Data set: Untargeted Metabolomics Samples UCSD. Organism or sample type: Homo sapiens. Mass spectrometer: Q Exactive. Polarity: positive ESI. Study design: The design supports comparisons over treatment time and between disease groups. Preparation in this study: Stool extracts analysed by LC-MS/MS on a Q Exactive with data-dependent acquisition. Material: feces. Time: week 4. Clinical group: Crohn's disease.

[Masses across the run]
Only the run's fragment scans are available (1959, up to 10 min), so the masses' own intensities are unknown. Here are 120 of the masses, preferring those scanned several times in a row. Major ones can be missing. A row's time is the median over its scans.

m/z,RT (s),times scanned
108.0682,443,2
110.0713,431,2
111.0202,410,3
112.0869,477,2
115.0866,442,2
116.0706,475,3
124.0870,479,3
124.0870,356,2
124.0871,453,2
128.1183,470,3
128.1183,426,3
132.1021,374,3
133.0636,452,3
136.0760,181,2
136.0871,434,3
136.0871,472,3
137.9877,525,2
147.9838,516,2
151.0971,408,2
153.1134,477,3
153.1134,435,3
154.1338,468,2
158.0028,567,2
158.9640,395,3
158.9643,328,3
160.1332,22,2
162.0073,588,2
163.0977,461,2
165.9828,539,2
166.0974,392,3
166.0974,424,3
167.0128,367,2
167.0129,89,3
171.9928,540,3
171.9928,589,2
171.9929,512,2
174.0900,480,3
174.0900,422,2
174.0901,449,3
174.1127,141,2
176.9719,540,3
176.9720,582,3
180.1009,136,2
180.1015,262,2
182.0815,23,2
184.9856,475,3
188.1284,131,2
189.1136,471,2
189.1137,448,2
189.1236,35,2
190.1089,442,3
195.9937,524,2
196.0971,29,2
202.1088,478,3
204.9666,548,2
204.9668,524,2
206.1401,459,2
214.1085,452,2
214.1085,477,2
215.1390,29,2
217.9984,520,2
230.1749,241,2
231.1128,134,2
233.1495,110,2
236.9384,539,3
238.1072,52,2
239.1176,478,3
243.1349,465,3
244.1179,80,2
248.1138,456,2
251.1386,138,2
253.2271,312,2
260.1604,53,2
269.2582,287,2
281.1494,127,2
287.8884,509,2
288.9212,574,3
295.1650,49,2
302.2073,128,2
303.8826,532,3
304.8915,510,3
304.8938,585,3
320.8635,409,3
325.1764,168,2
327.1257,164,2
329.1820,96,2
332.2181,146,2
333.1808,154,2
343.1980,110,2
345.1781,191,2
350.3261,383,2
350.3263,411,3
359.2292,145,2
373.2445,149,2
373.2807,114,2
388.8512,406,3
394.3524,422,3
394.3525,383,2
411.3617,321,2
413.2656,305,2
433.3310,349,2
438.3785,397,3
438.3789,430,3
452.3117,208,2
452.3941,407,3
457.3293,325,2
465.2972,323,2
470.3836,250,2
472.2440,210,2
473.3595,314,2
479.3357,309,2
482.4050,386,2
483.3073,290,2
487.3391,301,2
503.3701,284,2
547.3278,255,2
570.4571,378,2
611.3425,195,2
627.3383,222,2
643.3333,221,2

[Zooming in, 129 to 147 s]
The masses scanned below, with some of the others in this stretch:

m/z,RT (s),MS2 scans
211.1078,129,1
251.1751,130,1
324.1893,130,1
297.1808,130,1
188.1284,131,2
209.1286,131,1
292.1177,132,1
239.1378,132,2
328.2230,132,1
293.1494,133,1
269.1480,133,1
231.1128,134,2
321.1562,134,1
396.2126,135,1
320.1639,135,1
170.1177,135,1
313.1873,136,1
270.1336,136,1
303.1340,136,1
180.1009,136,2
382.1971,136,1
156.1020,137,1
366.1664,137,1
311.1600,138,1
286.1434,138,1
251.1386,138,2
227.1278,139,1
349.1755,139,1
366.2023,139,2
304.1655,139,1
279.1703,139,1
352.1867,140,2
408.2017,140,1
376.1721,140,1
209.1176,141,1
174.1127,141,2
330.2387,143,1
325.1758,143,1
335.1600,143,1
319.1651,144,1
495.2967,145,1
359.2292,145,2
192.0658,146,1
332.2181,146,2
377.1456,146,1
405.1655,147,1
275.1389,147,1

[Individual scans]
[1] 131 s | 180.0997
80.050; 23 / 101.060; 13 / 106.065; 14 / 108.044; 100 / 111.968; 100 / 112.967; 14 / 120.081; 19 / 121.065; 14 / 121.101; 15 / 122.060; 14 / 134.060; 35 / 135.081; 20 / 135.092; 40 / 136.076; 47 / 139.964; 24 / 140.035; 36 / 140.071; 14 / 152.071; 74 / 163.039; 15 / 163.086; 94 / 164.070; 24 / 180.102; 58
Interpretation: Low-mass fragments fit 136.076 C8H10NO+, 135.092 C8H11N2+, 122.060 C7H8NO+, 108.044 C6H6NO+, 106.065 C7H8N+, 101.060 C5H9O2+. Commonly read as 136.076 (tyrosine immonium), though other structures fit.

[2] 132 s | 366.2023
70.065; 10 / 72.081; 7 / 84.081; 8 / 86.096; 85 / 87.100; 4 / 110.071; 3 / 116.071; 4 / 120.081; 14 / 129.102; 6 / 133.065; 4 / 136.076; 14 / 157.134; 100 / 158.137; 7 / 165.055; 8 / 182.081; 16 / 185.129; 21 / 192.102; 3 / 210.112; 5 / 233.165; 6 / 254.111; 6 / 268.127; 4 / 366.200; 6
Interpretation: C18H28N3O5+; most likely C18H27N3O5 as [M+H]+. No structure assigned. (p = 0.98). Likely class: Polypeptides.
Assigned peaks:
70.065 C4H8N+
72.081 C4H10N+
84.081 C5H10N+
86.096 C5H12N+
120.081 C8H10N+
129.102 C6H13N2O+
136.076 C8H10NO+
157.134 C8H17N2O+
165.055 C9H9O3+
182.081 C9H12NO3+
185.129 C9H17N2O2+
210.112 C11H16NO3+
233.165 C14H21N2O+
366.200 precursor
Structure candidates for C18H27N3O5 [M+H]+, most likely first:
Ile-Ala-Tyr, CCC(C)C(N)C(=O)NC(C)C(=O)NC(Cc1ccc(O)cc1)C(=O)O, p=0.17
Ala-Ile-Tyr, CCC(C)C(NC(=O)C(C)N)C(=O)NC(Cc1ccc(O)cc1)C(=O)O, p=0.10
Leu-Ala-Tyr, CC(C)CC(N)C(=O)NC(C)C(=O)NC(Cc1ccc(O)cc1)C(=O)O, p=0.06
none of these, p=0.67

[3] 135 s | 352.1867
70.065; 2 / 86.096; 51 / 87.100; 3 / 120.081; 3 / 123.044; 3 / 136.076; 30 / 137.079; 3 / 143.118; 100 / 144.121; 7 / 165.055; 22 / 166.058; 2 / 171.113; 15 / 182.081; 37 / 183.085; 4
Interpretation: C17H26N3O5+; most likely C17H25N3O5 as [M+H]+. No structure assigned. (p = 0.99).
Assigned peaks:
86.096 C5H12N+
136.076 C8H10NO+
143.118 C7H15N2O+
165.055 C9H9O3+
171.113 C8H15N2O2+
182.081 C9H12NO3+
Structure candidates for C17H25N3O5 [M+H]+, most likely first:
Gly-Leu-Tyr, CC(C)CC(NC(=O)CN)C(=O)NC(Cc1ccc(O)cc1)C(=O)O, p=0.20
Gly-Ile-Tyr, CCC(C)C(NC(=O)CN)C(=O)NC(Cc1ccc(O)cc1)C(=O)O, p=0.12
none of these, p=0.68

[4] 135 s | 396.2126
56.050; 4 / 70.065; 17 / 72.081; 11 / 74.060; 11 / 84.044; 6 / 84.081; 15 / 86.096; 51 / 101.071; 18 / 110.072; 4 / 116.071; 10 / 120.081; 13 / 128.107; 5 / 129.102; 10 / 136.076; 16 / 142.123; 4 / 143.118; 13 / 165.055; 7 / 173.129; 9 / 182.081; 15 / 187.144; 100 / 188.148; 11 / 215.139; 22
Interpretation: C19H30N3O6+; most likely C19H29N3O6 as [M+H]+. No structure assigned. (p = 0.98).
Assigned peaks:
56.050 C3H6N+
70.065 C4H8N+
72.081 C4H10N+
74.060 C3H8NO+
84.044 C4H6NO+
84.081 C5H10N+
86.096 C5H12N+
101.071 C4H9N2O+
116.071 C5H10NO2+
120.081 C8H10N+
128.107 C7H14NO+
129.102 C6H13N2O+
136.076 C8H10NO+
142.123 C8H16NO+
143.118 C7H15N2O+
165.055 C9H9O3+
173.129 C8H17N2O2+
182.081 C9H12NO3+
187.144 C9H19N2O2+
215.139 C10H19N2O3+
Structure candidates for C19H29N3O6 [M+H]+, most likely first:
Thr-Leu-Tyr, CC(C)CC(NC(=O)C(N)C(C)O)C(=O)NC(Cc1ccc(O)cc1)C(=O)O, p=0.27
Thr-Ile-Tyr, CCC(C)C(NC(=O)C(N)C(C)O)C(=O)NC(Cc1ccc(O)cc1)C(=O)O, p=0.11
none of these, p=0.62

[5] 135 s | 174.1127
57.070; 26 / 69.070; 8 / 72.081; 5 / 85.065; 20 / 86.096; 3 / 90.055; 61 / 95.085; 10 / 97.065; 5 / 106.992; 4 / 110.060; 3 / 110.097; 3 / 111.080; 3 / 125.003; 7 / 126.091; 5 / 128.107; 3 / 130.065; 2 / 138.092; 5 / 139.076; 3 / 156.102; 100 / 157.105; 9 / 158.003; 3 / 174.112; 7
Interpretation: C8H16NO3+; most likely C8H15NO3 as [M+H]+. No structure assigned. (p = 0.74).
Assigned peaks:
57.070 C4H9+
69.070 C5H9+
72.081 C4H10N+
85.065 C5H9O+ (loss of C3H7NO2)
90.055 C3H8NO2+ (loss of C5H8O)
95.085 C7H11+ (loss of CH5NO3)
97.065 C6H9O+ (loss of C2H7NO2)
126.091 C7H12NO+ (loss of CH4O2)
138.092 C8H12NO+ (loss of 2 H2O)
156.102 C8H14NO2+ (loss of H2O)
174.112 precursor

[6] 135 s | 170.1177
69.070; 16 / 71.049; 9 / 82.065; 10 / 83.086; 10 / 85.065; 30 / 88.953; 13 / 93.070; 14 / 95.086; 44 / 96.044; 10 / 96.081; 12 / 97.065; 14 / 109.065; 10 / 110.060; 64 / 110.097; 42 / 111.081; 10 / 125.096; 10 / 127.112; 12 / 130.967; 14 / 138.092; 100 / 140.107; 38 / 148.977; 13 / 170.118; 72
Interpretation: C9H16NO2+; most likely C9H15NO2 as [M+H]+. No structure assigned. (p = 0.84).
Assigned peaks:
69.070 C5H9+
71.049 C4H7O+ (loss of C5H9NO)
82.065 C5H8N+ (loss of C4H8O2)
83.086 C6H11+ (loss of C3H5NO2)
85.065 C5H9O+ (loss of C4H7NO)
93.070 C7H9+ (loss of C2H7NO2)
95.086 C7H11+ (loss of C2H5NO2)
96.044 C5H6NO+ (loss of C4H10O)
96.081 C6H10N+ (loss of C3H6O2)
97.065 C6H9O+ (loss of C3H7NO)
109.065 C7H9O+ (loss of C2H7NO)
110.060 C6H8NO+ (loss of C3H8O)
110.097 C7H12N+ (loss of C2H4O2)
111.081 C7H11O+ (loss of C2H5NO)
125.096 C8H13O+ (loss of CH3NO)
127.112 C8H15O+ (loss of HNCO)
138.092 C8H12NO+ (loss of CH4O)
140.107 C8H14NO+ (loss of CH2O)
170.118 precursor

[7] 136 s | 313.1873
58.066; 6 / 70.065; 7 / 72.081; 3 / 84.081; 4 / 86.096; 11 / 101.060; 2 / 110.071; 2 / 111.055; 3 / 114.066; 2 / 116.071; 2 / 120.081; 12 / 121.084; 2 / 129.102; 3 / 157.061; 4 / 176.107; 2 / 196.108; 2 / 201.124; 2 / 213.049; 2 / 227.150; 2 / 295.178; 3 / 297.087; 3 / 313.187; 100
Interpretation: Tentative composition C14H25N4O4+. (p = 0.53).
Assigned peaks:
58.066 C3H8N+
70.065 C4H8N+
72.081 C4H10N+
84.081 C5H10N+
86.096 C5H12N+
101.060 C5H9O2+
110.071 C5H8N3+
111.055 C5H7N2O+
114.066 C4H8N3O+
116.071 C5H10NO2+
120.081 C8H10N+
129.102 C6H13N2O+
157.061 C6H9N2O3+
176.107 C11H14NO+
196.108 C9H14N3O2+
201.124 C9H17N2O3+
227.150 C10H19N4O2+ (loss of C4H6O2)
313.187 precursor

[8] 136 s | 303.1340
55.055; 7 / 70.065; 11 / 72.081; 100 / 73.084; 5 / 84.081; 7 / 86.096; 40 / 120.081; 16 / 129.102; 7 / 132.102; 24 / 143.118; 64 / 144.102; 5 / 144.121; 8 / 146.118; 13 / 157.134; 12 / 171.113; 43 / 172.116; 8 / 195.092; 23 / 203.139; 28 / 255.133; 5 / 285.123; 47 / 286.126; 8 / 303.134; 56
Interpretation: C16H19N2O4+; most likely C16H18N2O4 as [M+H]+. No structure assigned. This scan alone may not settle the call. (p = 0.81).
Assigned peaks:
55.055 C4H7+
70.065 C4H8N+
72.081 C4H10N+
84.081 C5H10N+
86.096 C5H12N+
120.081 C8H10N+
129.102 C6H13N2O+
132.102 C6H14NO2+
144.102 C7H14NO2+
171.113 C8H15N2O2+
195.092 C13H11N2+
285.123 C16H17N2O3+ (loss of H2O)
303.134 precursor
Structure candidates for C16H18N2O4 [M+H]+, most likely first:
Aspergillspin B, OCC(O)C(O)CC(O)c1nccc2c1[nH]c1ccccc12, p=0.42
none of these, p=0.58

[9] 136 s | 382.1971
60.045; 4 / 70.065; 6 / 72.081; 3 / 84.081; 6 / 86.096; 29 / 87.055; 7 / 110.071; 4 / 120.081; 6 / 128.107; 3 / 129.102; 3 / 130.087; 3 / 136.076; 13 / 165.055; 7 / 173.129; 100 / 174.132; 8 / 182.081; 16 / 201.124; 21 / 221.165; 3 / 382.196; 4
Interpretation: C18H28N3O6+; most likely C18H27N3O6 as [M+H]+. No structure assigned. (p = 1.00).
Assigned peaks:
70.065 C4H8N+
84.081 C5H10N+
86.096 C5H12N+
87.055 C3H7N2O+
110.071 C5H8N3+
120.081 C8H10N+
136.076 C8H10NO+
165.055 C9H9O3+
173.129 C8H17N2O2+
182.081 C9H12NO3+
201.124 C9H17N2O3+
382.196 precursor

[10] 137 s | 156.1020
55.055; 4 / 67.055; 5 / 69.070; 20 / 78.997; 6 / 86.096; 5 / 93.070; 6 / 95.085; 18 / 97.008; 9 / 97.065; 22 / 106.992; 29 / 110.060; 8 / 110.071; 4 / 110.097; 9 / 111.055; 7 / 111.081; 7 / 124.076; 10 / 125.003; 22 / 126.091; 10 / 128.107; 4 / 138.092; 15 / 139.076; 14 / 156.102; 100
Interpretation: C8H14NO2+; most likely C8H13NO2 as [M+H]+. No structure assigned. (p = 0.79).
Assigned peaks:
55.055 C4H7+
67.055 C5H7+ (loss of C3H7NO2)
69.070 C5H9+ (loss of C3H5NO2)
86.096 C5H12N+ (loss of C3H2O2)
93.070 C7H9+ (loss of CH5NO2)
95.085 C7H11+ (loss of CH3NO2)
97.065 C6H9O+ (loss of C2H5NO)
110.060 C6H8NO+ (loss of C2H6O)
110.097 C7H12N+ (loss of CH2O2)
111.081 C7H11O+ (loss of CH3NO)
124.076 C7H10NO+ (loss of CH4O)
126.091 C7H12NO+ (loss of CH2O)
128.107 C7H14NO+ (loss of CO)
138.092 C8H12NO+ (loss of H2O)
139.076 C8H11O2+ (loss of NH3)
156.102 precursor

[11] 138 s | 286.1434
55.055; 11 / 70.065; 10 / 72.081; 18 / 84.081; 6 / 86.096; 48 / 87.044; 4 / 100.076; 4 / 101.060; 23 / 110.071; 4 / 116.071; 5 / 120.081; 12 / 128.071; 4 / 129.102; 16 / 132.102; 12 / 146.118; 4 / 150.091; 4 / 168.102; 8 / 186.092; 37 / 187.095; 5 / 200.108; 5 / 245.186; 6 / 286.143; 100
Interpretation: Tentative composition C17H20NO3+. (p = 0.70).
Assigned peaks:
55.055 C4H7+
70.065 C4H8N+
72.081 C4H10N+
84.081 C5H10N+
86.096 C5H12N+
87.044 C4H7O2+
100.076 C5H10NO+
101.060 C5H9O2+
116.071 C5H10NO2+
120.081 C8H10N+
128.071 C6H10NO2+
132.102 C6H14NO2+
150.091 C9H12NO+
168.102 C9H14NO2+
186.092 C12H12NO+
200.108 C13H14NO+ (loss of C4H6O2)
286.143 precursor

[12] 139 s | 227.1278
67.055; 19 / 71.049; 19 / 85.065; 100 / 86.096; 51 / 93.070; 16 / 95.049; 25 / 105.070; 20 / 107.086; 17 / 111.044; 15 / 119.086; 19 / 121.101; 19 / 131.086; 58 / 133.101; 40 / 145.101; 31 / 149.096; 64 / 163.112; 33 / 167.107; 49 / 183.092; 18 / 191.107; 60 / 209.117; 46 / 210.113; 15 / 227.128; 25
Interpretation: Mass differences fit H2O to 209.117, 2 H2O to 191.107, C2H4O2 to 167.107, CH2O2 + H2O to 163.112. Low-mass fragments fit 163.112 C11H15O+, 149.096 C10H13O+, 133.101 C10H13+, 121.101 C9H13+, 119.086 C9H11+, 111.044 C6H7O2+, 107.086 C8H11+, 105.070 C8H9+, 95.049 C6H7O+, 93.070 C7H9+, 86.096 C5H12N+, 85.065 C5H9O+, 71.049 C4H7O+, 67.055 C5H7+. Commonly read as 86.096 (leucine or isoleucine immonium), though other structures fit.

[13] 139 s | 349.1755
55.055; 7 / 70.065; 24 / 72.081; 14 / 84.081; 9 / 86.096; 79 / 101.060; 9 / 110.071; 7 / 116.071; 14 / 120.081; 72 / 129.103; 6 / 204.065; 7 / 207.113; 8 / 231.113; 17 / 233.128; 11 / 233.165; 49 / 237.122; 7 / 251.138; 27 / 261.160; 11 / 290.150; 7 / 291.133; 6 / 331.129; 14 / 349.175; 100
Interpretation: C18H25N2O5+; most likely C18H24N2O5 as [M+H]+. No structure assigned. (p = 0.75).
Assigned peaks:
55.055 C4H7+
70.065 C4H8N+
72.081 C4H10N+
84.081 C5H10N+
86.096 C5H12N+
101.060 C5H9O2+
116.071 C5H10NO2+
120.081 C8H10N+
129.103 C6H13N2O+
204.065 C11H10NO3+
207.113 C11H15N2O2+
231.113 C13H15N2O2+
233.128 C13H17N2O2+
233.165 C14H21N2O+
251.138 C13H19N2O3+ (loss of C5H6O2)
261.160 C15H21N2O2+ (loss of C3H4O3)
291.133 C15H19N2O4+ (loss of C3H6O)
349.175 precursor

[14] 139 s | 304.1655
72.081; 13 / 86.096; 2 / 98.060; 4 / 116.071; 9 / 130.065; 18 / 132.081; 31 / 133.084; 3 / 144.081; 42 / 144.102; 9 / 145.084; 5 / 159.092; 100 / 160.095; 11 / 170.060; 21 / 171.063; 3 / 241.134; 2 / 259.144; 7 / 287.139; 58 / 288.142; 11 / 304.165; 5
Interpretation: Likely tryptophylvaline, CC(C)C(NC(=O)C(N)Cc1c[nH]c2ccccc12)C(=O)O or a close isomer (C16H21N3O3, [M+H]+). (p = 0.74). Likely class: Carboxylic acids and derivatives.
Assigned peaks:
72.081 C4H10N+
98.060 C5H8NO+
116.071 C5H10NO2+
130.065 C9H8N+
132.081 C9H10N+
144.081 C10H10N+
144.102 C7H14NO2+
159.092 C10H11N2+
170.060 C11H8NO+
259.144 C15H19N2O2+ (loss of CH3NO)
287.139 C16H19N2O3+ (loss of NH3)
304.165 precursor

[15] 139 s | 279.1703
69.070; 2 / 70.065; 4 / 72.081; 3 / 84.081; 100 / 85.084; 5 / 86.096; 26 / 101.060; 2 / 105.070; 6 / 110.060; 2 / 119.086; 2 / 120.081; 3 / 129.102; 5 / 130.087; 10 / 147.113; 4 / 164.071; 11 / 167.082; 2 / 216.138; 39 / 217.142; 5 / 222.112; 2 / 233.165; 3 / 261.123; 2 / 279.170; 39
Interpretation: C15H23N2O3+; most likely C15H22N2O3 as [M+H]+. No structure assigned. (p = 0.74).
Assigned peaks:
84.081 C5H10N+
86.096 C5H12N+
105.070 C8H9+
129.102 C6H13N2O+
130.087 C6H12NO2+
164.071 C9H10NO2+
216.138 C14H18NO+ (loss of CH5NO2)
279.170 precursor

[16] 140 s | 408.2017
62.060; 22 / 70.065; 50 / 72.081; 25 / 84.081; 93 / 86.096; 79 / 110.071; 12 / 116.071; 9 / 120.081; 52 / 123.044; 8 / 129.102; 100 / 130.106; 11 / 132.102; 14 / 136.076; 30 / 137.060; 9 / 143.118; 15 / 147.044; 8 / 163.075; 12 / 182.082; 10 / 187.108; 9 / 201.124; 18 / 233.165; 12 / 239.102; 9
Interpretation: Low-mass fragments fit 143.118 C7H15N2O+, 137.060 C8H9O2+, 136.076 C8H10NO+, 132.102 C6H14NO2+, 129.102 C6H13N2O+, 123.044 C7H7O2+, 120.081 C8H10N+, 116.071 C5H10NO2+, 110.071 C5H8N3+, 86.096 C5H12N+, 84.081 C5H10N+, 72.081 C4H10N+, 70.065 C4H8N+, 62.060 C2H8NO+. Commonly read as 136.076 (tyrosine immonium), 120.081 (phenylalanine immonium), 86.096 (leucine or isoleucine immonium), though other structures fit.

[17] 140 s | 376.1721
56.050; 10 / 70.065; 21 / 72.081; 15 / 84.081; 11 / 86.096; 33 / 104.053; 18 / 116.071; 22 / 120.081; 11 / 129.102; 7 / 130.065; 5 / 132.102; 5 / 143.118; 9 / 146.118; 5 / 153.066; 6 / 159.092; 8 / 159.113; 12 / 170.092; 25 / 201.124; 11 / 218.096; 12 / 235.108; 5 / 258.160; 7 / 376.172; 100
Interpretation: Tentative formulas, best first: C16H30N3O3S2+ 0.18. Low-mass fragments fit 170.092 C7H12N3O2+, 159.113 C7H15N2O2+, 159.092 C10H11N2+, 153.066 C7H9N2O2+, 146.118 C7H16NO2+, 143.118 C7H15N2O+, 132.102 C6H14NO2+, 130.065 C9H8N+, 129.102 C6H13N2O+, 120.081 C8H10N+, 116.071 C5H10NO2+, 86.096 C5H12N+, 84.081 C5H10N+, 72.081 C4H10N+, 70.065 C4H8N+, 56.050 C3H6N+. Commonly read as 159.092 (tryptophan immonium), 120.081 (phenylalanine immonium), 86.096 (leucine or isoleucine immonium), though other structures fit.

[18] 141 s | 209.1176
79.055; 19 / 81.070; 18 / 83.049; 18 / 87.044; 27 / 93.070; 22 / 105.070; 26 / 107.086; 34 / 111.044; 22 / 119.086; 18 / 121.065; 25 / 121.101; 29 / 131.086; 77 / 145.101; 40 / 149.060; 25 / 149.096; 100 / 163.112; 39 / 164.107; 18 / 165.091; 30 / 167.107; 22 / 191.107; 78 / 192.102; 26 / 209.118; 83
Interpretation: Composition C12H17O3+; not identified further. (p = 1.00).
Assigned peaks:
79.055 C6H7+
81.070 C6H9+
83.049 C5H7O+
87.044 C4H7O2+
93.070 C7H9+
105.070 C8H9+
107.086 C8H11+
111.044 C6H7O2+ (loss of C6H10O)
119.086 C9H11+ (loss of C3H6O3)
121.065 C8H9O+ (loss of C4H8O2)
121.101 C9H13+ (loss of C3H4O3)
131.086 C10H11+ (loss of C2H6O3)
145.101 C11H13+ (loss of CH2O2 + H2O)
149.060 C9H9O2+ (loss of C3H8O)
149.096 C10H13O+ (loss of C2H4O2)
163.112 C11H15O+ (loss of CH2O2)
165.091 C10H13O2+ (loss of C2H4O)
167.107 C10H15O2+ (loss of C2H2O)
191.107 C12H15O2+ (loss of H2O)
209.118 precursor

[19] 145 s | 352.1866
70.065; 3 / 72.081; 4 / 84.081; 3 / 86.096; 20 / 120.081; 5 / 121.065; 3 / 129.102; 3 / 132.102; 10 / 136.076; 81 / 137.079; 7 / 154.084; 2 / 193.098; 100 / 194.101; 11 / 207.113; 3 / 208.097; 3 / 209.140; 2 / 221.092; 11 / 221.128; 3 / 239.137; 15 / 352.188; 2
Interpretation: C17H26N3O5+; most likely C17H25N3O5 as [M+H]+. No structure assigned. (p = 1.00).
Assigned peaks:
72.081 C4H10N+
86.096 C5H12N+
120.081 C8H10N+
132.102 C6H14NO2+
136.076 C8H10NO+
193.098 C10H13N2O2+
221.092 C11H13N2O3+
352.188 precursor
Structure candidates for C17H25N3O5 [M+H]+, most likely first:
Gly-Tyr-Leu, CC(C)CC(NC(=O)C(Cc1ccc(O)cc1)NC(=O)CN)C(=O)O, p=0.23
Gly-Tyr-Ile, CCC(C)C(NC(=O)C(Cc1ccc(O)cc1)NC(=O)CN)C(=O)O, p=0.17
none of these, p=0.60

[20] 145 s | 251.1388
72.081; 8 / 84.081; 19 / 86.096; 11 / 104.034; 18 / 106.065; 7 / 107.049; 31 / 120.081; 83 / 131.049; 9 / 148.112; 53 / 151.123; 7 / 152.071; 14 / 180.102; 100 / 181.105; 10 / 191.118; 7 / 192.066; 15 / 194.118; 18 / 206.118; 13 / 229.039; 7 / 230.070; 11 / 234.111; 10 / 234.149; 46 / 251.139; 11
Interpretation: C13H19N2O3+; most likely C13H18N2O3 as [M+H]+. No structure assigned. (p = 0.96).
Assigned peaks:
72.081 C4H10N+
84.081 C5H10N+
86.096 C5H12N+
104.034 C3H6NO3+
106.065 C7H8N+
107.049 C7H7O+
120.081 C8H10N+
131.049 C9H7O+
148.112 C10H14N+
151.123 C9H15N2+
152.071 C8H10NO2+ (loss of C5H9NO)
180.102 C10H14NO2+ (loss of C3H5NO)
191.118 C11H15N2O+ (loss of C2H4O2)
192.066 C10H10NO3+ (loss of C3H9N)
194.118 C11H16NO2+ (loss of C2H3NO)
206.118 C12H16NO2+ (loss of CH3NO)
251.139 precursor

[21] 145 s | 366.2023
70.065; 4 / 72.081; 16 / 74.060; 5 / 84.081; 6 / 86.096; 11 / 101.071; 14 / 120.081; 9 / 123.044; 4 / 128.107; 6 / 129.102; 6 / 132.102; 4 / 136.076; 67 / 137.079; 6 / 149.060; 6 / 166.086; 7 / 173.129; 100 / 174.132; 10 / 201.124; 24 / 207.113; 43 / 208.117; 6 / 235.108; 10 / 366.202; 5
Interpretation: Appears at about the same time as scan 13, and the two masses fit one molecule, C18H24N2O5, as [M+H]+ there and [M+NH4]+ here. Going by this scan only: [M+H]+ of C18H27N3O5; a weak lead is Thr-Val-Phe, CC(C)C(NC(=O)C(N)C(C)O)C(=O)NC(Cc1ccccc1)C(=O)O or something close to it. (p = 0.59).
Assigned peaks:
72.081 C4H10N+
74.060 C3H8NO+
84.081 C5H10N+
86.096 C5H12N+
101.071 C4H9N2O+
120.081 C8H10N+
128.107 C7H14NO+
129.102 C6H13N2O+
136.076 C8H10NO+
149.060 C9H9O2+
166.086 C9H12NO2+
173.129 C8H17N2O2+
201.124 C9H17N2O3+
207.113 C11H15N2O2+
235.108 C12H15N2O3+
366.202 precursor

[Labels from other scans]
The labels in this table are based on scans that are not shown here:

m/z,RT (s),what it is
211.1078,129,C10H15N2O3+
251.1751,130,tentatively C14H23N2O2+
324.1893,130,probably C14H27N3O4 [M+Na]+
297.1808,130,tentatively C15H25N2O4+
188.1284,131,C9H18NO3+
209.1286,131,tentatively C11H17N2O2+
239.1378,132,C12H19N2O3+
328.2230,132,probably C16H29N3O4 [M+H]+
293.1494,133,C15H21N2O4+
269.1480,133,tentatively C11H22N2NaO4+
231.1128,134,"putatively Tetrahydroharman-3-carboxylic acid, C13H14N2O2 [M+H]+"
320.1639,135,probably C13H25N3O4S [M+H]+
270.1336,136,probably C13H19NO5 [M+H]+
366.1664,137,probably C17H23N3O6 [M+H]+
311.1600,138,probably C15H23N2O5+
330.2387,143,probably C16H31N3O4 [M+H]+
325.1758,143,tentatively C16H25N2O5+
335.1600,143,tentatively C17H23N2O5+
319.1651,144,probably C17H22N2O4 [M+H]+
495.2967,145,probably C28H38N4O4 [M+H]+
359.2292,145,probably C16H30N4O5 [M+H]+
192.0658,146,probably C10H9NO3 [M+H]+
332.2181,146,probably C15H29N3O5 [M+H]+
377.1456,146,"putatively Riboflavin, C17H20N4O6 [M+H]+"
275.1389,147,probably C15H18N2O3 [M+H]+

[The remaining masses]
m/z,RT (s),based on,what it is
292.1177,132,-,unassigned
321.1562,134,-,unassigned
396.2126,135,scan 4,probably C19H29N3O6 [M+H]+
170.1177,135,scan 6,probably C9H15NO2 [M+H]+
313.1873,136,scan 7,tentatively C14H25N4O4+
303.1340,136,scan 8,probably C16H18N2O4 [M+H]+
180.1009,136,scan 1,unassigned
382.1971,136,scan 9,probably C18H27N3O6 [M+H]+
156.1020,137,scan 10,probably C8H13NO2 [M+H]+
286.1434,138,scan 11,tentatively C17H20NO3+
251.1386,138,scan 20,probably C13H18N2O3 [M+H]+
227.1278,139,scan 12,unassigned
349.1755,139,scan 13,probably C18H24N2O5 [M+H]+
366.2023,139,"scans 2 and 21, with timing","tentatively Thr-Val-Phe or an isomer, C18H27N3O5 [M+H]+, though it may just be [M+NH4]+ of the molecule that gives 349.1755 (C18H24N2O5)"
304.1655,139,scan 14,"likely tryptophylvaline or an isomer, C16H21N3O3 [M+H]+"
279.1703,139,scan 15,probably C15H22N2O3 [M+H]+
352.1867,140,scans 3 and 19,probably C17H25N3O5 [M+H]+
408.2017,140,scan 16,unassigned
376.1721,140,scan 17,unassigned
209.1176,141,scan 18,C12H17O3+
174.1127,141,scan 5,probably C8H15NO3 [M+H]+
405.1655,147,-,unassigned